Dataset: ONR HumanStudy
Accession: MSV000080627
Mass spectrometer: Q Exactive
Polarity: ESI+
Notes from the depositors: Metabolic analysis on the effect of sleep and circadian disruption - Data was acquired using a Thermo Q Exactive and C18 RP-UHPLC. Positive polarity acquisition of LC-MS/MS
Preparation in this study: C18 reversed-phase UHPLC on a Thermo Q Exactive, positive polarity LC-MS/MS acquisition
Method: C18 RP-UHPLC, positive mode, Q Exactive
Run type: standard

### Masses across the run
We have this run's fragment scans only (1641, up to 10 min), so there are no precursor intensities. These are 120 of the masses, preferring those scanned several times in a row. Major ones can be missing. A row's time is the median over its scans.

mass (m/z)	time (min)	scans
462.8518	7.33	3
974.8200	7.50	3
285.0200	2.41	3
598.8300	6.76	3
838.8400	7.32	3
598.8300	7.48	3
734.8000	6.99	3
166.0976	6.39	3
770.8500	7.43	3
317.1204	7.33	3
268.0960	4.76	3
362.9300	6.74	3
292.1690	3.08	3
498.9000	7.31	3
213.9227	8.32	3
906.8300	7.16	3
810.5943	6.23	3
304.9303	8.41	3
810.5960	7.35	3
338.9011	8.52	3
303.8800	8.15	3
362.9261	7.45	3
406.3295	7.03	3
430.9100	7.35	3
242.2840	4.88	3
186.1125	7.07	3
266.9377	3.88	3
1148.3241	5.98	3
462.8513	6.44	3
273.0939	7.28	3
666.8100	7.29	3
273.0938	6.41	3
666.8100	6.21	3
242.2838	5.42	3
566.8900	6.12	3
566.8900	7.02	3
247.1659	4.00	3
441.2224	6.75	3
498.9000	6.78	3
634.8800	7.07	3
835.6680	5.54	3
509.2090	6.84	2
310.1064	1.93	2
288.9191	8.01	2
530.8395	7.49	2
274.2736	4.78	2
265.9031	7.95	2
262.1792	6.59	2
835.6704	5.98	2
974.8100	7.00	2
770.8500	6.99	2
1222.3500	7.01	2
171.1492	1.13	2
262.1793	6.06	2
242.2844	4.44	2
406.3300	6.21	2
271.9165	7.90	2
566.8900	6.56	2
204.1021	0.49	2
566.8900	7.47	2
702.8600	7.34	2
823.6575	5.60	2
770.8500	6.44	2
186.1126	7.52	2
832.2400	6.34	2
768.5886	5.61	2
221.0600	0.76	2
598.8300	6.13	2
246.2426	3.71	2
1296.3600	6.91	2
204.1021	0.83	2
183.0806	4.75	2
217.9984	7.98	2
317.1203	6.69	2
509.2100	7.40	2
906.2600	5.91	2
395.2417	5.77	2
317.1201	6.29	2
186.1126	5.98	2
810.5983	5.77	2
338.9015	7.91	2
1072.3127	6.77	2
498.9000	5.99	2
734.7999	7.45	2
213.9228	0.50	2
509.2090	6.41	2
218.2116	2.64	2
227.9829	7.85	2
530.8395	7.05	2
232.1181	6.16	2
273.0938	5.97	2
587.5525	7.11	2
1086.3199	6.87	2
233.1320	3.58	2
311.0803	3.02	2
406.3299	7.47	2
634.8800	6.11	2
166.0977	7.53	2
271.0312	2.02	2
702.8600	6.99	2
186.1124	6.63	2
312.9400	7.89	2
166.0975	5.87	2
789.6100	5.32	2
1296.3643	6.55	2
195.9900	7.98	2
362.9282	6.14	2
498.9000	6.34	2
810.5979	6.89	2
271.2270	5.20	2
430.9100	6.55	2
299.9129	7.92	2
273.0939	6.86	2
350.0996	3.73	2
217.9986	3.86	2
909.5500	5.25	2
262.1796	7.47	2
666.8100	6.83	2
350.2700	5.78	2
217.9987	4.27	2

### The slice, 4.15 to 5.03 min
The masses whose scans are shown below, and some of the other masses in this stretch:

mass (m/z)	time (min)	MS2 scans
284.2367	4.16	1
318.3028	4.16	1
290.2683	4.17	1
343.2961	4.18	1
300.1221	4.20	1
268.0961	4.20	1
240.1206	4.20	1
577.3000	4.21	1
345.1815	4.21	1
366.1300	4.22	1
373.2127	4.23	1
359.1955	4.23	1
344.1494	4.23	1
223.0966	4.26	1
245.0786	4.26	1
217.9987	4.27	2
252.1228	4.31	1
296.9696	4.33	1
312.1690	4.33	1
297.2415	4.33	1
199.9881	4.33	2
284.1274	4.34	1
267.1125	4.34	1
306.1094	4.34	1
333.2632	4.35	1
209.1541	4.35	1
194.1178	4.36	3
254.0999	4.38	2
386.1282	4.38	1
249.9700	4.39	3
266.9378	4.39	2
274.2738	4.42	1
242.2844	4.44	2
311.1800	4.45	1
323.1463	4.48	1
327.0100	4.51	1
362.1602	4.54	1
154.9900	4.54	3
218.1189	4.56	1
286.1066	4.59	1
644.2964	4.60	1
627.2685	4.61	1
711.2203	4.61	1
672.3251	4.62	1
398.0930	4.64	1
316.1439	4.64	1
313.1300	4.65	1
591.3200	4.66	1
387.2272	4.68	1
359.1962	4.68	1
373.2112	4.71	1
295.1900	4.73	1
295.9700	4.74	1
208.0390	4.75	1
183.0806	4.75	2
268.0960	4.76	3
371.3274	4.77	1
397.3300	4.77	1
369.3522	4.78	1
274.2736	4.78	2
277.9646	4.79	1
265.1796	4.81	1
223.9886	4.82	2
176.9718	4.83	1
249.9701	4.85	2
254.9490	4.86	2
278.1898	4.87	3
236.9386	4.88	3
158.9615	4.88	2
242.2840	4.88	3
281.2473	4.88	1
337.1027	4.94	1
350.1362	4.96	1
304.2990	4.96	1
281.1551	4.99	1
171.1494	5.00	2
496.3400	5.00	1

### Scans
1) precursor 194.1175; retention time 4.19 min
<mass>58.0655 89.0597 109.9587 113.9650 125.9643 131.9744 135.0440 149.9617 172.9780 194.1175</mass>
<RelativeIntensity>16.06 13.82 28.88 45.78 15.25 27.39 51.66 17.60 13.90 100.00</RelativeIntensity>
Best ion formula, uncertain: C11H16NO2+.

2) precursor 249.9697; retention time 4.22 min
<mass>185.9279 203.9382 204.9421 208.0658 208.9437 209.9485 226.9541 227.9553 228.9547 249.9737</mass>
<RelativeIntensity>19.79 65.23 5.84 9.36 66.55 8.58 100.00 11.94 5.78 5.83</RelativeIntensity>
Reads as inorganic or metal-containing ion. (p = 0.80)

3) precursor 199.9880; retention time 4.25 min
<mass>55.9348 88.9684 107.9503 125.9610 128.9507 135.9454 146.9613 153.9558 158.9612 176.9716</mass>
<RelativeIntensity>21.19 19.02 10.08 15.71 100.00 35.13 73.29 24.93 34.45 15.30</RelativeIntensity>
Reads as inorganic or metal-containing ion. (p = 0.80)

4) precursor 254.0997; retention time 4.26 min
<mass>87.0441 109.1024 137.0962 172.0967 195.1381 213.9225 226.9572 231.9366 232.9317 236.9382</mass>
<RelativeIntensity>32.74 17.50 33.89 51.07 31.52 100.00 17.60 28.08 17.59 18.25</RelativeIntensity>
Best ion formula, uncertain: C10H17NNaO5+. This spectrum alone may not be enough to confirm it. Much of the strong signal is not assigned to this ion.

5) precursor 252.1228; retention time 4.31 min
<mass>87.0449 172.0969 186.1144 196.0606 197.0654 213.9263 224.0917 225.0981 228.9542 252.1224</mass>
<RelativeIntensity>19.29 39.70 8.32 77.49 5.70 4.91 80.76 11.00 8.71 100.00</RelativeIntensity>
[M+H]+ of C13H17NO4; best candidate, uncertain: CCOC(=O)c1cc(C(=O)OCC)c(C)nc1C. (p = 0.66). Class: Pyridines and derivatives. A better scan would help confirm this.
Ranked candidates for C13H17NO4 [M+H]+: CCOC(=O)c1cc(C(=O)OCC)c(C)nc1C (0.66); diethyl 2-ethylpyridine-3,5-dicarboxylate, CCOC(=O)c1cnc(CC)c(C(=O)OCC)c1 (0.07); none of these (0.27)
Peak assignments: 87.0449 = C4H7O2+; 172.0969 = C8H14NO3+ loss of C5H4O; 196.0606 = C9H10NO4+ loss of C4H8; 224.0917 = C11H14NO4+ loss of C2H4; 252.1224 = C13H18NO4+ (precursor)

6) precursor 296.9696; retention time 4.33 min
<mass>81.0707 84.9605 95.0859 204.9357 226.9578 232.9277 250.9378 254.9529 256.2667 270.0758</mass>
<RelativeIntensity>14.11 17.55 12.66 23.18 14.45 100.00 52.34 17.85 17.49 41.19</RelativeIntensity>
Unassigned.

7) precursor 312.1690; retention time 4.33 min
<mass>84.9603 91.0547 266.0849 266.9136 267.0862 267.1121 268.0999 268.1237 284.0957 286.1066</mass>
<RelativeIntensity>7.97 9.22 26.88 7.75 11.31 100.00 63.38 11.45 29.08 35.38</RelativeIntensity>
Precursor loses C2H7N to 267.1121.

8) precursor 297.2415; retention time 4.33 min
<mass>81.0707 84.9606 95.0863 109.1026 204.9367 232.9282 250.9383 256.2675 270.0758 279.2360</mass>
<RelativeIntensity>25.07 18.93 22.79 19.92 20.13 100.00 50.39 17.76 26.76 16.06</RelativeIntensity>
The ion is C18H33O3+. A better scan would help confirm this. Much of the strong signal is not assigned to this ion.

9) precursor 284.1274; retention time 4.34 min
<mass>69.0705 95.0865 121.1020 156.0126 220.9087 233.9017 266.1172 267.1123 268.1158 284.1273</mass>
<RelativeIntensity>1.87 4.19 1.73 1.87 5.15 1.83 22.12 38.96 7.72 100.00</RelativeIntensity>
Best ion formula, uncertain: C17H18NO3+. This spectrum alone may not be enough to confirm it.

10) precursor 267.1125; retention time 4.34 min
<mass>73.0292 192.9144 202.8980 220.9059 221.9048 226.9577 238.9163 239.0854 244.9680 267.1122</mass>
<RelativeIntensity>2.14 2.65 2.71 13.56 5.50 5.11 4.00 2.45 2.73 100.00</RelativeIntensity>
No annotation.

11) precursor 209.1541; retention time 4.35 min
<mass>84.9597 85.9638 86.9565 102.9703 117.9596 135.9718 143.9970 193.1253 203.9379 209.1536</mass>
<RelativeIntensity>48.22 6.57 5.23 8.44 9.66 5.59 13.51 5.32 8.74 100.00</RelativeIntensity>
Best ion formula, uncertain: C13H21O2+. A better scan would help confirm this.

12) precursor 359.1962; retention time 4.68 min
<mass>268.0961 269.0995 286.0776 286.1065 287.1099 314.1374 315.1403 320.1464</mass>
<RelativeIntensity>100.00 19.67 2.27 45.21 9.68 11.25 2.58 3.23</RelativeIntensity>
Best ion formula, uncertain: C20H27N2O4+. Much of the strong signal is not assigned to this ion.

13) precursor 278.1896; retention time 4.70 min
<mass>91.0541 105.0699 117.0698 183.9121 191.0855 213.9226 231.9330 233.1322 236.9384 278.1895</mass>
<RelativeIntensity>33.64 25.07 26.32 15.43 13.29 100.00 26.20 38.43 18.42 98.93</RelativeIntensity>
The ion is C20H24N+.

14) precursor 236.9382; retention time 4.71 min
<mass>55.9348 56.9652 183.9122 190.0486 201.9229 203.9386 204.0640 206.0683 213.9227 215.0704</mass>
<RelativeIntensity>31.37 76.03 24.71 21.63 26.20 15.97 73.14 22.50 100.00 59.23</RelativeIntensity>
Reads as inorganic or metal-containing ion. (p = 0.80)

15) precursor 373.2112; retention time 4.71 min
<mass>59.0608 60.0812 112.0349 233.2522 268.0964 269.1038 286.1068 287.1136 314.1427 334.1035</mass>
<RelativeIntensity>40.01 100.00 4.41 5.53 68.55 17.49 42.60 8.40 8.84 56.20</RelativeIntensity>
No annotation.

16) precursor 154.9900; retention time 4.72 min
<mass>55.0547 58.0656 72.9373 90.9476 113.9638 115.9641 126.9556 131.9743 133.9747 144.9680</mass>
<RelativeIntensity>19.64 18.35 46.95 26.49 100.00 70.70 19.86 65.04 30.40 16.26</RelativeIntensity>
Reads as inorganic or metal-containing ion. (p = 0.80)

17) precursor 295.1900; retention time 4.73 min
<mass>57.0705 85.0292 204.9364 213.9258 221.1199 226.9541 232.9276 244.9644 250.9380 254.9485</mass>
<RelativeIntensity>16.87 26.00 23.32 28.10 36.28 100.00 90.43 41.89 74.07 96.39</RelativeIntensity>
The ion is C17H27O4+. A better scan would help confirm this. Much of the strong signal is not assigned to this ion.

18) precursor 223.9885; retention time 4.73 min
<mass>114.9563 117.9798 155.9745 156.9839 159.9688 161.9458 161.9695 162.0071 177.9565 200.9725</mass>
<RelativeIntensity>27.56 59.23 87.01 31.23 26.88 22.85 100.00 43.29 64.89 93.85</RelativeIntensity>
Reads as inorganic or metal-containing ion. (p = 0.80)

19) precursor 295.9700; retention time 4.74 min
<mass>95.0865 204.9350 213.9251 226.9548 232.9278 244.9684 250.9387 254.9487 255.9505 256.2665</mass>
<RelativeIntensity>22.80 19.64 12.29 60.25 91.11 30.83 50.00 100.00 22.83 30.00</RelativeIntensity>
Reads as inorganic or metal-containing ion. (p = 0.80)

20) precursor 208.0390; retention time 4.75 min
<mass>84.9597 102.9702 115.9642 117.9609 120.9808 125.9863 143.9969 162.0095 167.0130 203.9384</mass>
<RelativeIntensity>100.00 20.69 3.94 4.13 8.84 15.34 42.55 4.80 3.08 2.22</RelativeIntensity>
Likely calcium adduct ion: CaC7H10N3O2+. (p = 0.80)

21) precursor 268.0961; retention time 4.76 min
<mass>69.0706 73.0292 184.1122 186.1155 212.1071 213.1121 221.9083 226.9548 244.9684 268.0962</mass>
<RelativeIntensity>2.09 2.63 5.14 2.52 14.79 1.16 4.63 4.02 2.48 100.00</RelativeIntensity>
[M+H-H2O]+ of C16H15NO4; best candidate, uncertain: Coumarin 343, O=C(O)c1cc2cc3c4c(c2oc1=O)CCCN4CCC3. (p = 0.51).
Ranked candidates for C16H15NO4 [M+H-H2O]+: Coumarin 343, O=C(O)c1cc2cc3c4c(c2oc1=O)CCCN4CCC3 (0.51); none of these (0.49)
Peak assignments: 73.0292 = C3H5O2+; 184.1122 = C13H14N+ loss of C3O3; 212.1071 = C14H14NO+ loss of C2O2; 268.0962 = C16H14NO3+ (precursor)

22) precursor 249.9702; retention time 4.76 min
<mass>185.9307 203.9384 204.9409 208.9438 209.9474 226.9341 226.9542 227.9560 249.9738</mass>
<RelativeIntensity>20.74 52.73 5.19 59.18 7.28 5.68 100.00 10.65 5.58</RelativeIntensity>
Reads as inorganic or metal-containing ion. (p = 0.80)

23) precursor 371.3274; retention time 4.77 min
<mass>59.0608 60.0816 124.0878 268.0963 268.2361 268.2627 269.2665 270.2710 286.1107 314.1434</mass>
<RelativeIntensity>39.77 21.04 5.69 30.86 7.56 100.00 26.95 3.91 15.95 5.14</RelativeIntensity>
Best ion formula, uncertain: C21H43N2O3+. A better scan would help confirm this. (p = 0.84).
Peak assignments: 59.0608 = C2H7N2+; 60.0816 = C3H10N+; 268.2627 = C17H34NO+

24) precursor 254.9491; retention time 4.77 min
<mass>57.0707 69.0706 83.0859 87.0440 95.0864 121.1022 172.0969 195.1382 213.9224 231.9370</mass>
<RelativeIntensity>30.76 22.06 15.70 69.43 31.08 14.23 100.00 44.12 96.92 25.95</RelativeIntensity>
Unknown.

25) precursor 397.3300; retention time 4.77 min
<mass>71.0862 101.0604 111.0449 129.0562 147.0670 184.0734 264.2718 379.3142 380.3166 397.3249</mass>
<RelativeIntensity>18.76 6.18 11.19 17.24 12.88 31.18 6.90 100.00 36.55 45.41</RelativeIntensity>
Unassigned.

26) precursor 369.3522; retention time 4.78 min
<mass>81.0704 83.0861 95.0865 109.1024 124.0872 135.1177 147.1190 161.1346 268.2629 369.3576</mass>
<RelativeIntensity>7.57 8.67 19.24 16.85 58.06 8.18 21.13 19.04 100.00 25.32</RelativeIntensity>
The ion is C27H45+. A better scan would help confirm this. Much of the strong signal is not assigned to this ion.

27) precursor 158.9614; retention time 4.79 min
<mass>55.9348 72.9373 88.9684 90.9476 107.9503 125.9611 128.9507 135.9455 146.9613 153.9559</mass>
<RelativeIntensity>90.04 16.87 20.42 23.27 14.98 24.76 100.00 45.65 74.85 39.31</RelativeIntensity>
Reads as salt cluster ion. (p = 0.80)

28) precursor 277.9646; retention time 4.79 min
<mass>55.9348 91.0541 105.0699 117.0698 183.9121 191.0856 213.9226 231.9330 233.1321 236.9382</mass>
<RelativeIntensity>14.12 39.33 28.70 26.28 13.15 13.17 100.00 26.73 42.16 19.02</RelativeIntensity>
Reads as inorganic or metal-containing ion. A better scan would help confirm this. (p = 0.78)

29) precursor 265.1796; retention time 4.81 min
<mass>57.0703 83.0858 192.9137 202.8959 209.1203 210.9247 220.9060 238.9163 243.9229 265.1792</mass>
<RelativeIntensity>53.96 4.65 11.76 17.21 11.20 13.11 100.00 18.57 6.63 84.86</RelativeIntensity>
Best ion formula, uncertain: C16H25O3+. This spectrum alone may not be enough to confirm it. Much of the strong signal is not assigned to this ion.

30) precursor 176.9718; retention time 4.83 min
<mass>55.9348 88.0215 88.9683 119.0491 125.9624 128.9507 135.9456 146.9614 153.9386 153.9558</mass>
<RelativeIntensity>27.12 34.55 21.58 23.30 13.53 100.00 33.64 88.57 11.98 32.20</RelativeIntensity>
Reads as inorganic or metal-containing ion. (p = 0.80)

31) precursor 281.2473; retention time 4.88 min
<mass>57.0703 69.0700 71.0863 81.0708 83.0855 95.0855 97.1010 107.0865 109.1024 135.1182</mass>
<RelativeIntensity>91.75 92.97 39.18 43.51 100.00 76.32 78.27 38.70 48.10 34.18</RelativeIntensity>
The ion is C18H33O2+. A better scan would help confirm this. (p = 0.95).
Peak assignments: 57.0703 = C4H9+; 69.0700 = C5H9+; 71.0863 = C5H11+; 81.0708 = C6H9+; 83.0855 = C6H11+; 95.0855 = C7H11+; 97.1010 = C7H13+; 107.0865 = C8H11+

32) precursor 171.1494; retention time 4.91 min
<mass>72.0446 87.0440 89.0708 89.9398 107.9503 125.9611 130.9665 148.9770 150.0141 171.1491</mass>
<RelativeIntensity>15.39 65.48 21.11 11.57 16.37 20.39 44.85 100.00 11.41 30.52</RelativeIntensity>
Best ion formula, uncertain: C9H19N2O+. Much of the strong signal is not assigned to this ion.

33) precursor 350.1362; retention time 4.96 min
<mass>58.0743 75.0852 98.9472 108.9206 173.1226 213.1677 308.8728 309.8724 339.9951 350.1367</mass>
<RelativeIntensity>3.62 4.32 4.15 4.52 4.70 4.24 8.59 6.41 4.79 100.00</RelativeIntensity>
The ion is C19H21NNaO4+. Another ion of the same compound would help confirm this.

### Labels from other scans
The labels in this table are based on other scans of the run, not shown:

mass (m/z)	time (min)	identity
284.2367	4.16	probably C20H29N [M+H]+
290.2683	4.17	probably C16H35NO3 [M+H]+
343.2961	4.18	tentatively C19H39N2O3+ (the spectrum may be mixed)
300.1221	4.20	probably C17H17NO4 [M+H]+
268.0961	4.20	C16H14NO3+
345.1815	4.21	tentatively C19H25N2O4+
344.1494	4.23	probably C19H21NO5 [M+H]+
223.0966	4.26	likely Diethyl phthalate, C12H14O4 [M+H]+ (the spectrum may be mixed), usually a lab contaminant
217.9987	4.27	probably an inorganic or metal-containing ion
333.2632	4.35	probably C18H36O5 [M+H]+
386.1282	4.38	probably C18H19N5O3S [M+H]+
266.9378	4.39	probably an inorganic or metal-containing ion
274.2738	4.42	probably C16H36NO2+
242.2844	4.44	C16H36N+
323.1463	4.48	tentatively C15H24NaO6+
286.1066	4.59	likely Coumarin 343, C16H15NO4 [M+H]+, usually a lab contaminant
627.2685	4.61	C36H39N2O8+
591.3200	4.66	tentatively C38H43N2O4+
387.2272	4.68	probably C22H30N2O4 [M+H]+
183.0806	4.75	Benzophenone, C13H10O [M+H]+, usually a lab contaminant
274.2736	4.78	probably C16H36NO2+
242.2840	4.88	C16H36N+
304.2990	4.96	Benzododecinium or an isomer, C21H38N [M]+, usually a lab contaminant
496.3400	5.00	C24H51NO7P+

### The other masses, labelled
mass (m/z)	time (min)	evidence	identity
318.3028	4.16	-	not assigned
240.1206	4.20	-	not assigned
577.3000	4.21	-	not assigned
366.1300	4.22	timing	probably [M+Na]+ of the molecule that gives 344.1494 (C19H21NO5)
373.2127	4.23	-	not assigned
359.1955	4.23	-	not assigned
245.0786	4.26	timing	probably [M+Na]+ of the molecule that gives 223.0966 (likely Diethyl phthalate), usually a lab contaminant
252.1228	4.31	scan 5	tentatively CCOC(=O)c1cc(C(=O)OCC)c(C)nc1C, C13H17NO4 [M+H]+
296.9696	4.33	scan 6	not assigned
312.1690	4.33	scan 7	not assigned
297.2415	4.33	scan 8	probably C18H33O3+ (the spectrum may be mixed)
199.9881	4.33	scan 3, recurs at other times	probably an inorganic or metal-containing ion (perhaps background, or a peak's tail)
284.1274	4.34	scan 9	tentatively C17H18NO3+
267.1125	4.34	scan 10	not assigned
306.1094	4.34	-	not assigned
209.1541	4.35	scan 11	tentatively C13H21O2+
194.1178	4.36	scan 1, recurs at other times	tentatively C11H16NO2+ (perhaps background, or a peak's tail)
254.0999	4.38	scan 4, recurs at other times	tentatively C10H17NNaO5+ (the spectrum may be mixed) (perhaps background, or a peak's tail)
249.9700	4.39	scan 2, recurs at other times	probably an inorganic or metal-containing ion (perhaps background, or a peak's tail)
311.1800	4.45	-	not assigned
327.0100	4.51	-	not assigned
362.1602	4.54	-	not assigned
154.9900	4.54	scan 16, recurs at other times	probably an inorganic or metal-containing ion (perhaps background, or a peak's tail)
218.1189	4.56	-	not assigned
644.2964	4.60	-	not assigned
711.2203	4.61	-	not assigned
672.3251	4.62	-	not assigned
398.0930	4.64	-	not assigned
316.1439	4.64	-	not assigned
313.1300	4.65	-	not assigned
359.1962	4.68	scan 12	tentatively C20H27N2O4+ (the spectrum may be mixed)
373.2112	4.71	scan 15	not assigned
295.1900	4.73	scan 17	probably C17H27O4+ (the spectrum may be mixed)
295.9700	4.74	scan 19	probably an inorganic or metal-containing ion
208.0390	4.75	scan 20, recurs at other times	probably a calcium adduct ion (perhaps background, or a peak's tail)
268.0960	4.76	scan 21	tentatively Coumarin 343, C16H15NO4 [M+H-H2O]+, usually a lab contaminant
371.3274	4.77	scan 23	tentatively C21H43N2O3+
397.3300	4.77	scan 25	not assigned
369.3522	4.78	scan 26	probably C27H45+ (the spectrum may be mixed)
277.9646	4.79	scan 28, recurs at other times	probably an inorganic or metal-containing ion (perhaps background, or a peak's tail)
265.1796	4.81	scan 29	tentatively C16H25O3+ (the spectrum may be mixed)
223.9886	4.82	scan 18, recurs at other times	probably an inorganic or metal-containing ion (perhaps background, or a peak's tail)
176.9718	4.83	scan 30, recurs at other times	probably an inorganic or metal-containing ion (perhaps background, or a peak's tail)
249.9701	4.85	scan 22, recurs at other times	probably an inorganic or metal-containing ion (perhaps background, or a peak's tail)
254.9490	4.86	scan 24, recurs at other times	not assigned (perhaps background, or a peak's tail)
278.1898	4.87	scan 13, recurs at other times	probably C20H24N+ (perhaps background, or a peak's tail)
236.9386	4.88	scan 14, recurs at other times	probably an inorganic or metal-containing ion (perhaps background, or a peak's tail)
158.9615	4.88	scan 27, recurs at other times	probably a salt cluster ion (perhaps background, or a peak's tail)
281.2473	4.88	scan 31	probably C18H33O2+
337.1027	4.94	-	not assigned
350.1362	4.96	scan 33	probably C19H21NNaO4+
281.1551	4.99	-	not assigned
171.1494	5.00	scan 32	tentatively C9H19N2O+ (the spectrum may be mixed)

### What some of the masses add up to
- At 4.23 min, 2 masses probably come from one molecule, C19H21NO5: 344.1494 [M+H]+ and 366.1300 [M+Na]+.
- At 4.26 min, 2 masses probably come from one molecule, likely Diethyl phthalate (C12H14O4), usually a lab contaminant: 223.0966 [M+H]+ and 245.0786 [M+Na]+.